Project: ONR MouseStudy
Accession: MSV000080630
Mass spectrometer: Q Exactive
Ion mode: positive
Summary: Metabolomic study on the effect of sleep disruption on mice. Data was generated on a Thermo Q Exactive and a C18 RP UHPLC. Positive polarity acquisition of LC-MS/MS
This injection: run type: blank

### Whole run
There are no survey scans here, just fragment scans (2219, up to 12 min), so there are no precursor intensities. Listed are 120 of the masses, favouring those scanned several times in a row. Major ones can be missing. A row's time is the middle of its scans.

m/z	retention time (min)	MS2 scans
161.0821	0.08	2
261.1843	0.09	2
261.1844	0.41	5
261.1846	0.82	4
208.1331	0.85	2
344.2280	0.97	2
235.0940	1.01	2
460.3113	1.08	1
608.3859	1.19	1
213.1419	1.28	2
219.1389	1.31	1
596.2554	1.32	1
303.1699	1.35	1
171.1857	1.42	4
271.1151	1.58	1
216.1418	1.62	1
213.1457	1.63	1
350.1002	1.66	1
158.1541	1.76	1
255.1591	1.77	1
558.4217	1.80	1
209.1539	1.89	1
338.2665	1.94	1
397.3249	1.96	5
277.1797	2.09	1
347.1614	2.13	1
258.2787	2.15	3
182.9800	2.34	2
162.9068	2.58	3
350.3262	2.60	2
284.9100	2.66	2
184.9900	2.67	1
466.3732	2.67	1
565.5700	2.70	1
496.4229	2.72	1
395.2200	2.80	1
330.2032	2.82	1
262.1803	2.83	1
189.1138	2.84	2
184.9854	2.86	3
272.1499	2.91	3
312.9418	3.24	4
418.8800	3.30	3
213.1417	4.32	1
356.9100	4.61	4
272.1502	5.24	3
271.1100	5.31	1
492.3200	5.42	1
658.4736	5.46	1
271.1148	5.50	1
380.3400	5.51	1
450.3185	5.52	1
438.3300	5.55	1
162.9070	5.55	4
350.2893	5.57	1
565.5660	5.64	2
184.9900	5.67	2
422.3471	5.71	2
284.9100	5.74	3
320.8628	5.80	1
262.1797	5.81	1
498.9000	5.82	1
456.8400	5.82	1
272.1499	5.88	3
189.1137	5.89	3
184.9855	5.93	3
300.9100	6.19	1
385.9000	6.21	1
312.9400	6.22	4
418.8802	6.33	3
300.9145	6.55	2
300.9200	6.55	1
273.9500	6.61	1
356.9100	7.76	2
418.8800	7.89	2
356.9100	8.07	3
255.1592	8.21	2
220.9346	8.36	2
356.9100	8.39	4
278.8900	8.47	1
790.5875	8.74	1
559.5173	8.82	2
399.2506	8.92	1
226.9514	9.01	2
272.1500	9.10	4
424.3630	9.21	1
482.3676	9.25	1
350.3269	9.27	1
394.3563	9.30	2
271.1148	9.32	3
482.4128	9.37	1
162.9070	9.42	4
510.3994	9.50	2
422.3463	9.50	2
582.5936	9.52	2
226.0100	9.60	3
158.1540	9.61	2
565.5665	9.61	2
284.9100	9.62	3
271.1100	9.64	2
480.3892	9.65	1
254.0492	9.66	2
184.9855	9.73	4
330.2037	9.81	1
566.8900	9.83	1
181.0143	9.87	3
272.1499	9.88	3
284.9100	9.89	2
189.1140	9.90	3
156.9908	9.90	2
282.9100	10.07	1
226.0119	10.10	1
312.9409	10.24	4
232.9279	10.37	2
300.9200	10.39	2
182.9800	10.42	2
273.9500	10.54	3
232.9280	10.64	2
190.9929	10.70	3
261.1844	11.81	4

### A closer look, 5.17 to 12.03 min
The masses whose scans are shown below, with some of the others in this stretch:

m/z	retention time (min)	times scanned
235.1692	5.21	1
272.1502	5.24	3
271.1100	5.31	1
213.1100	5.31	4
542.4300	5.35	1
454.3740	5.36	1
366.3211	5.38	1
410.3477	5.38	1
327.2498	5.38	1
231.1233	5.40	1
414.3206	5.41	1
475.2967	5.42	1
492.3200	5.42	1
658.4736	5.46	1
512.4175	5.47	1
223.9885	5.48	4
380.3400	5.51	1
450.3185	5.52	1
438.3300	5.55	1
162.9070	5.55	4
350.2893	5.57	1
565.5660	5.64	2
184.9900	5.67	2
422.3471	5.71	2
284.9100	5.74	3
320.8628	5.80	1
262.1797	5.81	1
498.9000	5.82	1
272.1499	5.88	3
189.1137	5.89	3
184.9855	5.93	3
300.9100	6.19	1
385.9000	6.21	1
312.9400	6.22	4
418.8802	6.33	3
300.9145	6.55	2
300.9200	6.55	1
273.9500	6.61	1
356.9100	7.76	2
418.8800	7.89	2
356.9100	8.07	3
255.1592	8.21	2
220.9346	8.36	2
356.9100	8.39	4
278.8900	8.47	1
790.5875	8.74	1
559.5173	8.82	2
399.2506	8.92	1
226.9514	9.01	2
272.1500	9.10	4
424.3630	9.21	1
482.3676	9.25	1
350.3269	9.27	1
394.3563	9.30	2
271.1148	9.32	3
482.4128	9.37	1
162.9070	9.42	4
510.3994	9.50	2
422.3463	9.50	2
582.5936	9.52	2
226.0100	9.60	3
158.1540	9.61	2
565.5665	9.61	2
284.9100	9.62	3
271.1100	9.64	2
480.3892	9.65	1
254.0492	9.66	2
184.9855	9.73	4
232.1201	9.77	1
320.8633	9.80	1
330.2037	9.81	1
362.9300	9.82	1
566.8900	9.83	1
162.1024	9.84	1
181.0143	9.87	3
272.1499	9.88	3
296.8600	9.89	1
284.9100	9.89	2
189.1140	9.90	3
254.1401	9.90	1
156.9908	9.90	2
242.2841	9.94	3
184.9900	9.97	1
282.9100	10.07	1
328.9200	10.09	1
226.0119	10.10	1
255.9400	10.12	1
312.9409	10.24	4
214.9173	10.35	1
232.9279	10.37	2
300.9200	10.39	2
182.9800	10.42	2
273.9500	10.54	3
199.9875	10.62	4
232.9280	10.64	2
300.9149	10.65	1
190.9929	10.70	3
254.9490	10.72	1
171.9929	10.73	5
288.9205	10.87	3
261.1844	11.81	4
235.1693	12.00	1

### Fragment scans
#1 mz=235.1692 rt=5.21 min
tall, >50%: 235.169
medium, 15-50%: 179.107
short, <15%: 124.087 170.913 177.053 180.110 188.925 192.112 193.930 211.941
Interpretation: The ion is C15H23O2+. (p = 0.91).
Fragment ions:
179.107 C11H15O2+ (C4H8 lost)
235.169 C15H23O2+ precursor

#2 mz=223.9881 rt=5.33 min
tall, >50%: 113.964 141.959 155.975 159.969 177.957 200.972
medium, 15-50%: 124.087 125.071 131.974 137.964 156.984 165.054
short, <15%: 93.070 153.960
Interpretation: Reads as inorganic or metal-containing ion. (p = 0.80)

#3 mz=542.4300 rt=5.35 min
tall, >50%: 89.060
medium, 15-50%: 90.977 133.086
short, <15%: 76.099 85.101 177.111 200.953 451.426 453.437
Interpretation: Likely formula C27H56O9 ([M+NH4]+, ion C27H60NO9+). (p = 0.98). Likely class: Organooxygen compounds.
Ranked candidates for C27H56O9 [M+NH4]+:
CCCCCCCCCCCOCCOCCOCCOCCOCCOCCOCCOCCO 52%
other 48%
Fragment ions:
85.101 C6H13+
89.060 C4H9O2+
133.086 C6H13O3+
177.111 C8H17O4+

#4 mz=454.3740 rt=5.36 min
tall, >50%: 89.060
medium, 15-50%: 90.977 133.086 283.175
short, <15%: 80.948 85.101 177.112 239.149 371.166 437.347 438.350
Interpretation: [M+NH4]+ of C23H48O7; a weak lead is CCCCCCCCCCCOCCOCCOCCOCCOCCOCCO or something close to it. (p = 0.52). Likely class: Organooxygen compounds.
Ranked candidates for C23H48O7 [M+NH4]+:
CCCCCCCCCCCOCCOCCOCCOCCOCCOCCO 37%
other 63%
Fragment ions:
85.101 C6H13+
89.060 C4H9O2+
133.086 C6H13O3+
177.112 C8H17O4+
239.149 C10H23O6+
283.175 C12H27O7+ (C11H25N lost)
437.347 C23H49O7+ (NH3 lost)

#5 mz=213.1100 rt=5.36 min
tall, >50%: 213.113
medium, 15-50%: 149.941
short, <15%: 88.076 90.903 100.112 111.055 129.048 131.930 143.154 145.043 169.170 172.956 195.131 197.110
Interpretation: Reads as inorganic or metal-containing ion. This scan alone may not settle the call. (p = 0.76)

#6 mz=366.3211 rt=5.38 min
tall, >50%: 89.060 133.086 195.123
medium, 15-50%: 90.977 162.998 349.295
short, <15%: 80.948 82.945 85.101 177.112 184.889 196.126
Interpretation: [M+NH4]+ of C19H40O5; a weak lead is 2-[2-[2-(2-undecoxyethoxy)ethoxy]ethoxy]ethanol, CCCCCCCCCCCOCCOCCOCCOCCO or something close to it. (p = 0.50).
Ranked candidates for C19H40O5 [M+NH4]+:
2-[2-[2-(2-undecoxyethoxy)ethoxy]ethoxy]ethanol, CCCCCCCCCCCOCCOCCOCCOCCO 30%
other 70%
Fragment ions:
85.101 C6H13+
195.123 C8H19O5+ (C11H25N lost)
349.295 C19H41O5+ (NH3 lost)

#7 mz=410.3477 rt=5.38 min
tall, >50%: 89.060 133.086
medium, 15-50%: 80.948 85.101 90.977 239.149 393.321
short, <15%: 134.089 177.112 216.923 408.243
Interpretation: [M+NH4]+ of C21H44O6; a weak lead is 2-[2-[2-[2-(2-undecoxyethoxy)ethoxy]ethoxy]ethoxy]ethanol, CCCCCCCCCCCOCCOCCOCCOCCOCCO or something close to it. (p = 0.52). Likely class: Organooxygen compounds.
Ranked candidates for C21H44O6 [M+NH4]+:
2-[2-[2-[2-(2-undecoxyethoxy)ethoxy]ethoxy]ethoxy]ethanol, CCCCCCCCCCCOCCOCCOCCOCCOCCO 37%
CC(C)CCCCCCCCOCCOCCOCCOCCOCCO 5%
other 58%
Fragment ions:
85.101 C6H13+
239.149 C10H23O6+ (C11H25N lost)
393.321 C21H45O6+ (NH3 lost)

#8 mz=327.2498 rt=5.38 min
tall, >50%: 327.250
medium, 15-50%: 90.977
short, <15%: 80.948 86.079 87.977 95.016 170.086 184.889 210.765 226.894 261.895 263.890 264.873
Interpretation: The ion is C17H36NaO4+. Another ion of the same compound would help confirm this.

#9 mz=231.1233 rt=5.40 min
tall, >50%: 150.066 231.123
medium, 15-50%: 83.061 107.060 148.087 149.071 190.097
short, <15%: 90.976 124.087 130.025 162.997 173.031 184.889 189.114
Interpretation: The ion is C12H15N4O+. (p = 1.00).
Fragment ions:
83.061 C4H7N2+ (C8H8N2O lost)
107.060 C6H7N2+ (C6H8N2O lost)
124.087 C6H10N3+ (C6H5NO lost)
148.087 C8H10N3+ (C4H5NO lost)
149.071 C8H9N2O+ (C4H6N2 lost)
150.066 C7H8N3O+ (C5H7N lost)
189.114 C10H13N4+ (C2H2O lost)
190.097 C10H12N3O+ (C2H3N lost)
231.123 C12H15N4O+ precursor

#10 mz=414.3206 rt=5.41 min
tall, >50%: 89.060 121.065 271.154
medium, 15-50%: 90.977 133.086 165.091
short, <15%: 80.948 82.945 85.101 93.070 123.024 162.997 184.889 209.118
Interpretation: Likely formula C23H40O5 ([M+NH4]+, ion C23H44NO5+). (p = 0.96).
Fragment ions:
85.101 C6H13+
93.070 C7H9+
121.065 C8H9O+
165.091 C10H13O2+
209.118 C12H17O3+
271.154 C14H23O5+ (C9H21N lost)

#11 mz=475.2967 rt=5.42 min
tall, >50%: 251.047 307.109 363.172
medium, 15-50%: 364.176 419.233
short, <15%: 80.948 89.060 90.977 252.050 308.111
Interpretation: Likely formula C28H43O4P ([M+H]+, ion C28H44O4P+). (p = 0.90). Likely class: Organic phosphoric acids and derivatives.
Fragment ions:
251.047 C12H12O4P+
307.109 C16H20O4P+ (C12H24 lost)
363.172 C20H28O4P+ (C8H16 lost)
419.233 C24H36O4P+ (C4H8 lost)

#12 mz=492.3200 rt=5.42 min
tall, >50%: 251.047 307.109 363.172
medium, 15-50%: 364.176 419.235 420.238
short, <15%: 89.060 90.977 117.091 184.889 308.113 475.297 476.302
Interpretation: Appears at about the same time as scan 11, and together they fit one molecule, C28H43O4P, as [M+H]+ there and [M+NH4]+ here. [M+NH4]+ of C28H43O4P; best candidate, uncertain: bis(2,4-ditert-butylphenyl) hydrogen phosphate, CC(C)(C)c1ccc(OP(=O)(O)Oc2ccc(C(C)(C)C)cc2C(C)(C)C)c(C(C)(C)C)c1. (p = 0.63). Likely class: Organic phosphoric acids and derivatives.
Ranked candidates for C28H43O4P [M+NH4]+:
bis(2,4-ditert-butylphenyl) hydrogen phosphate, CC(C)(C)c1ccc(OP(=O)(O)Oc2ccc(C(C)(C)C)cc2C(C)(C)C)c(C(C)(C)C)c1 63%
bis(2,6-ditert-butylphenyl) hydrogen phosphate, CC(C)(C)c1cccc(C(C)(C)C)c1OP(=O)(O)Oc1c(C(C)(C)C)cccc1C(C)(C)C 4%
bis(3,5-ditert-butylphenyl) hydrogen phosphate, CC(C)(C)c1cc(OP(=O)(O)Oc2cc(C(C)(C)C)cc(C(C)(C)C)c2)cc(C(C)(C)C)c1 3%
other 30%
Fragment ions:
251.047 C12H12O4P+
307.109 C16H20O4P+ (C12H27N lost)
363.172 C20H28O4P+ (C8H19N lost)
419.235 C24H36O4P+ (C4H11N lost)
475.297 C28H44O4P+ (NH3 lost)

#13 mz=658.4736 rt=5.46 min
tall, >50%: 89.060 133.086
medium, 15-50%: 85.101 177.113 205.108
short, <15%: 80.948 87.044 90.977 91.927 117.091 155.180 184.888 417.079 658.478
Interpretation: Likely formula C32H64O12 ([M+NH4]+, ion C32H68NO12+). (p = 0.96). Likely class: Carboxylic acids and derivatives.
Ranked candidates for C32H64O12 [M+NH4]+:
CCCCCCCCCCCC(=O)OCCOCCOCCOCCOCCOCCOCCOCCOCCOCCO 6%
CCCCCCCCCCOCCOCCOCCOCCOCCOCCOCCOCCOCCOCCOC(C)=O 5%
CCCCCCCCCCCCOCCOCCOCCOCCOCCOCCOCCOCCOCCOCC(=O)O 4%
CCCCCCCCCCCOCCOCCOCCOCCOCCOCCOCCOCCOCCOCCC(=O)O (in silico) 3%
other 82%
Fragment ions:
85.101 C6H13+
87.044 C4H7O2+
89.060 C4H9O2+
117.091 C6H13O2+
133.086 C6H13O3+
155.180 C11H23+
177.113 C8H17O4+
205.108 C9H17O5+
658.478 C32H68NO12+ precursor

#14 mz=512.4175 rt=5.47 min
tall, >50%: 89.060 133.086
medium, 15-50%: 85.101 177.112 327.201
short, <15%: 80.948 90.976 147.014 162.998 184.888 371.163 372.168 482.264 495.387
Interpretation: Likely formula C26H54O8 ([M+NH4]+, ion C26H58NO8+). (p = 0.93). Likely class: Organooxygen compounds.
Fragment ions:
85.101 C6H13+
89.060 C4H9O2+
133.086 C6H13O3+
177.112 C8H17O4+
327.201 C14H31O8+ (C12H27N lost)
495.387 C26H55O8+ (NH3 lost)

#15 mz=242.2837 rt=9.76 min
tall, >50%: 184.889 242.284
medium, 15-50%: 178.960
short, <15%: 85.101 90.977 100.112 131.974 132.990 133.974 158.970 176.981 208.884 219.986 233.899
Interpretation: The ion is C16H36N+.

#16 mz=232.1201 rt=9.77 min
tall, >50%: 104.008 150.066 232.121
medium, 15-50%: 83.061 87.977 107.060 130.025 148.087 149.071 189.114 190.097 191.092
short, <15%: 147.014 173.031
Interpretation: Neutral losses: HNCO to 189.114.

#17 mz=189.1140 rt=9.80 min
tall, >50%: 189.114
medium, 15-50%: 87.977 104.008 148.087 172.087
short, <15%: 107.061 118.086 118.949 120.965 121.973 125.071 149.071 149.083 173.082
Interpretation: Best ion formula, uncertain: C10H13N4+.

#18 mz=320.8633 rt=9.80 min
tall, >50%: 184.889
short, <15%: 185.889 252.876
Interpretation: Reads as inorganic or metal-containing ion. (p = 0.80)

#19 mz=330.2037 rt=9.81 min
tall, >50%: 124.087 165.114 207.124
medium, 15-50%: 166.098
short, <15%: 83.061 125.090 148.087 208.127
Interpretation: Unassigned.

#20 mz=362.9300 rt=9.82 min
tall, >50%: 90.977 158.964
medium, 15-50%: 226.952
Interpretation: Reads as salt cluster ion. (p = 0.97)

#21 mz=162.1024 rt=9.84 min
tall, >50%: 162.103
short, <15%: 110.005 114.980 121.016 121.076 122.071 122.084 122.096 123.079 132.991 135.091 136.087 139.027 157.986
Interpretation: The ion is C9H12N3+.

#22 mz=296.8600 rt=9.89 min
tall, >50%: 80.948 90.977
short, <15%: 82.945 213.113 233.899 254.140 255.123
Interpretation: Reads as inorganic or metal-containing ion. (p = 0.80)

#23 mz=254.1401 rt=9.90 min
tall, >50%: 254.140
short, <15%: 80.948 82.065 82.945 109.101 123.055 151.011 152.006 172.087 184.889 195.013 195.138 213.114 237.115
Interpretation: Best ion formula, uncertain: C14H16N5+. The call may need more than this one scan.

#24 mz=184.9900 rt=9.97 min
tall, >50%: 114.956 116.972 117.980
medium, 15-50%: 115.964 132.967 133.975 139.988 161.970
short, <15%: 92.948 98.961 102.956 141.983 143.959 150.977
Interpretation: Reads as inorganic or metal-containing ion. (p = 0.80)

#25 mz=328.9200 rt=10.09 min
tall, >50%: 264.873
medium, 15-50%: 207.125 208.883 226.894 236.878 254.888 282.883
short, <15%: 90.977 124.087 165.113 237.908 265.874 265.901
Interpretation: Reads as inorganic or metal-containing ion. (p = 0.80)

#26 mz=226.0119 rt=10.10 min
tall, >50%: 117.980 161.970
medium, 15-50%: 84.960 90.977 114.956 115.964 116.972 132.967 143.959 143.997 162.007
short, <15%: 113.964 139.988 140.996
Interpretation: Reads as inorganic or metal-containing ion. (p = 0.80)

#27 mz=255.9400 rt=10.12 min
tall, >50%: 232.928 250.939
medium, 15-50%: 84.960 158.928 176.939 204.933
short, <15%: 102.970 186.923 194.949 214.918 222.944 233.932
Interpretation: Reads as inorganic or metal-containing ion. (p = 0.80)

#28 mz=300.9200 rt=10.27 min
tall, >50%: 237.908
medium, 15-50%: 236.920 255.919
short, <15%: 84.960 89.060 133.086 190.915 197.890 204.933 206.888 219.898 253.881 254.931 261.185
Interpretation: Reads as inorganic or metal-containing ion. (p = 0.80)

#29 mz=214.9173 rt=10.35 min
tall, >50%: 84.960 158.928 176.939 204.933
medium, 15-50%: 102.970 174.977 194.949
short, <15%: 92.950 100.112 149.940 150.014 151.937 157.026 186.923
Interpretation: Reads as inorganic or metal-containing ion. (p = 0.80)

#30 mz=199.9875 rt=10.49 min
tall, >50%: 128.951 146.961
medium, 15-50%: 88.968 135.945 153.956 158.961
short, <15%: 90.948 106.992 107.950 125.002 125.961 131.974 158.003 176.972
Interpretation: Reads as inorganic or metal-containing ion. (p = 0.80)

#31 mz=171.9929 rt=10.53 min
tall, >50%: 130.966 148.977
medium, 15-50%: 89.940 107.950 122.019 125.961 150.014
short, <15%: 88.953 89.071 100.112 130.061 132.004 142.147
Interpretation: Reads as inorganic or metal-containing ion. (p = 0.80)

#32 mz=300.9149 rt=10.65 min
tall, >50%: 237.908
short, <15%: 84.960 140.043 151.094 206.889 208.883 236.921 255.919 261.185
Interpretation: Reads as inorganic or metal-containing ion. (p = 0.80)

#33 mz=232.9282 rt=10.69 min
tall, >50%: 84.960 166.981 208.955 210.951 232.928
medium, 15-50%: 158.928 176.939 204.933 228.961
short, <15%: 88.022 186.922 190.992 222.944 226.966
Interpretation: Reads as inorganic or metal-containing ion. (p = 0.80)

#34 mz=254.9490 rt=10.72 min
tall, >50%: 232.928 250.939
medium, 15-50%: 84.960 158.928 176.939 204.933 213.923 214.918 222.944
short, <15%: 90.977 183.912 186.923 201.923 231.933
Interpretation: Reads as inorganic or metal-containing ion. (p = 0.80)

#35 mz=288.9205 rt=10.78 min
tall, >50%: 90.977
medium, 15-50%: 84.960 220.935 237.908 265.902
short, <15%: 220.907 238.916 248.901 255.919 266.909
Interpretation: Reads as inorganic or metal-containing ion. (p = 0.80)

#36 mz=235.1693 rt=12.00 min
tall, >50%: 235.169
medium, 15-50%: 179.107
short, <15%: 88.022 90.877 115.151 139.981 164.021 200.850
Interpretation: Best ion formula, uncertain: C15H23O2+. (p = 0.84).
Fragment ions:
179.107 C11H15O2+ (C4H8 lost)
235.169 C15H23O2+ precursor

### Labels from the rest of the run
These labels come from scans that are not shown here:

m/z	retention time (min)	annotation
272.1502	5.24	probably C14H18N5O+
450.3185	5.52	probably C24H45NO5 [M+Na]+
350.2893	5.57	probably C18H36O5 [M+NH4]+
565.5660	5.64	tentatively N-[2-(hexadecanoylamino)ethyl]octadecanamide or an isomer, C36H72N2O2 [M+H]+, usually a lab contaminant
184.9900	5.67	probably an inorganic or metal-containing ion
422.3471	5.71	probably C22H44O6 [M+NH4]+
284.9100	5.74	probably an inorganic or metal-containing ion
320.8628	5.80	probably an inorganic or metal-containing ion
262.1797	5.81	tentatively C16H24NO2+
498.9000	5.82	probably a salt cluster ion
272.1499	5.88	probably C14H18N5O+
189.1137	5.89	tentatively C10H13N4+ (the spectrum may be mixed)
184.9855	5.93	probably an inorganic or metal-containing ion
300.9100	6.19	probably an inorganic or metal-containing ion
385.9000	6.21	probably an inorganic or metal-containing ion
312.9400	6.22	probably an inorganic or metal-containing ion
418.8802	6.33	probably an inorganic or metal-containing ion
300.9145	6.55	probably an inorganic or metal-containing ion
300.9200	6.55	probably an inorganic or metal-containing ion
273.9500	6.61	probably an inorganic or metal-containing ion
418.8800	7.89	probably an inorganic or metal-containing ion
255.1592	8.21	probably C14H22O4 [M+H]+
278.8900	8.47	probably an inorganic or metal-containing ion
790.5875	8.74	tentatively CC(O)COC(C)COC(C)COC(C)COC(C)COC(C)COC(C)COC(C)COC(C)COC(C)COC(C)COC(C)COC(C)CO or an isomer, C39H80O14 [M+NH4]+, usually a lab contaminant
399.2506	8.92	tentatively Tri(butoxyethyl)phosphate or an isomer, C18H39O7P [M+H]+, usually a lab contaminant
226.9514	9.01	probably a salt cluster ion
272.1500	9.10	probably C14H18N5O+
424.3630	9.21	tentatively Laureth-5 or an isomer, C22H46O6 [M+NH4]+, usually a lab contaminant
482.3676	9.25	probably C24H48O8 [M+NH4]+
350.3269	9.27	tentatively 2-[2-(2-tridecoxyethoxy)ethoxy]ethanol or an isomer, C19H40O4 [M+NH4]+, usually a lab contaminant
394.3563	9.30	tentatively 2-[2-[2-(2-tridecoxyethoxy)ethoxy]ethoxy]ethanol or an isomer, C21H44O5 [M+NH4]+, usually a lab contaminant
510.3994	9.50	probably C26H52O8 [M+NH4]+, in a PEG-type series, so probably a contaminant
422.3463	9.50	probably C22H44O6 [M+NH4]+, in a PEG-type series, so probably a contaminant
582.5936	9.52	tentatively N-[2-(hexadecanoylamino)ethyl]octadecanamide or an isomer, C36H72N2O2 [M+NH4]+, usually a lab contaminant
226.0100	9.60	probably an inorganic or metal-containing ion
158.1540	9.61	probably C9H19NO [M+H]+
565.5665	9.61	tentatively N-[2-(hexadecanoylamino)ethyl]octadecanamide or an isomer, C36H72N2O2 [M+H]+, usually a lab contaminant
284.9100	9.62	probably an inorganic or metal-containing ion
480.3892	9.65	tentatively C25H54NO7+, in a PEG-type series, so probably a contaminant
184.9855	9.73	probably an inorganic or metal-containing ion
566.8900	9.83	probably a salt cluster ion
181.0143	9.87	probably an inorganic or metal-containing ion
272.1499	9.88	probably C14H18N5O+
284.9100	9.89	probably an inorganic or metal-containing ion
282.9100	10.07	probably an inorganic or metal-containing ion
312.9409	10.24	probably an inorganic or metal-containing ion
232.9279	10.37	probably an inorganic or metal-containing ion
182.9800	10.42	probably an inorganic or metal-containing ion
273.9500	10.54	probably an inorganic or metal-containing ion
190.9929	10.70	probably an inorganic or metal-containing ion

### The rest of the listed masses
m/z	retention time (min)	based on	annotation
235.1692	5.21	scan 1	C15H23O2+
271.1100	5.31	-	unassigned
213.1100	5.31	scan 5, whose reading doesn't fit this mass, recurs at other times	unassigned (perhaps background, or a peak's tail)
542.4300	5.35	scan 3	probably C27H56O9 [M+NH4]+
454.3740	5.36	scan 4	tentatively CCCCCCCCCCCOCCOCCOCCOCCOCCOCCO or an isomer, C23H48O7 [M+NH4]+, usually a lab contaminant
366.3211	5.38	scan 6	tentatively 2-[2-[2-(2-undecoxyethoxy)ethoxy]ethoxy]ethanol or an isomer, C19H40O5 [M+NH4]+, usually a lab contaminant
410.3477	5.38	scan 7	tentatively 2-[2-[2-[2-(2-undecoxyethoxy)ethoxy]ethoxy]ethoxy]ethanol or an isomer, C21H44O6 [M+NH4]+, usually a lab contaminant
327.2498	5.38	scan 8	probably C17H36NaO4+
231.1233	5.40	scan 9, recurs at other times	C12H15N4O+ (perhaps background, or a peak's tail)
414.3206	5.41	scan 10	probably C23H40O5 [M+NH4]+
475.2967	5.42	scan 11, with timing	probably [M+H]+ of the molecule that gives 492.3200 (C28H43O4P), usually a lab contaminant
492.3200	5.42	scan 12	tentatively bis(2,4-ditert-butylphenyl) hydrogen phosphate, C28H43O4P [M+NH4]+, usually a lab contaminant
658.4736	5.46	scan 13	probably C32H64O12 [M+NH4]+
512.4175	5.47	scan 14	probably C26H54O8 [M+NH4]+
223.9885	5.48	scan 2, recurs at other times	probably an inorganic or metal-containing ion (perhaps background, or a peak's tail)
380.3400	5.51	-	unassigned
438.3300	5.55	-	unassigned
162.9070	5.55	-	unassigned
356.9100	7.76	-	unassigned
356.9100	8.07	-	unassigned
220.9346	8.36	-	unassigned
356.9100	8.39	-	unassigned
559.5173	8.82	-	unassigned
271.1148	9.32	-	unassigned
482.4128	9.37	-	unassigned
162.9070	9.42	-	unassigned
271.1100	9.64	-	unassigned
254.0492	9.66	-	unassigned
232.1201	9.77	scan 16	unassigned
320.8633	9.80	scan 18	probably an inorganic or metal-containing ion
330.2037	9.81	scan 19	unassigned
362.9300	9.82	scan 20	probably a salt cluster ion
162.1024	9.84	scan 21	probably C9H12N3+
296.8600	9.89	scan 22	probably an inorganic or metal-containing ion
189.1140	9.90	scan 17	tentatively C10H13N4+
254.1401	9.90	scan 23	tentatively C14H16N5+
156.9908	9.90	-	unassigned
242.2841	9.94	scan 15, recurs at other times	probably C16H36N+ (perhaps background, or a peak's tail)
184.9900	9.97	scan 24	probably an inorganic or metal-containing ion
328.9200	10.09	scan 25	probably an inorganic or metal-containing ion
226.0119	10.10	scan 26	probably an inorganic or metal-containing ion
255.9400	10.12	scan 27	probably an inorganic or metal-containing ion
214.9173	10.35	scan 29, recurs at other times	probably an inorganic or metal-containing ion (perhaps background, or a peak's tail)
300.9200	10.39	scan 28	probably an inorganic or metal-containing ion
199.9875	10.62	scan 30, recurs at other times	probably an inorganic or metal-containing ion (perhaps background, or a peak's tail)
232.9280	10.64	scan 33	probably an inorganic or metal-containing ion
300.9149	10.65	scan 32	probably an inorganic or metal-containing ion
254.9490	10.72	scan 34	probably an inorganic or metal-containing ion
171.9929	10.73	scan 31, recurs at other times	probably an inorganic or metal-containing ion (perhaps background, or a peak's tail)
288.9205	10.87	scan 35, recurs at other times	probably an inorganic or metal-containing ion (perhaps background, or a peak's tail)
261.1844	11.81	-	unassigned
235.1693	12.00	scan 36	tentatively C15H23O2+

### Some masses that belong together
- At 5.42 min, 2 masses probably come from one molecule, tentatively bis(2,4-ditert-butylphenyl) hydrogen phosphate (C28H43O4P), usually a lab contaminant: 492.3200 [M+NH4]+ and 475.2967 [M+H]+.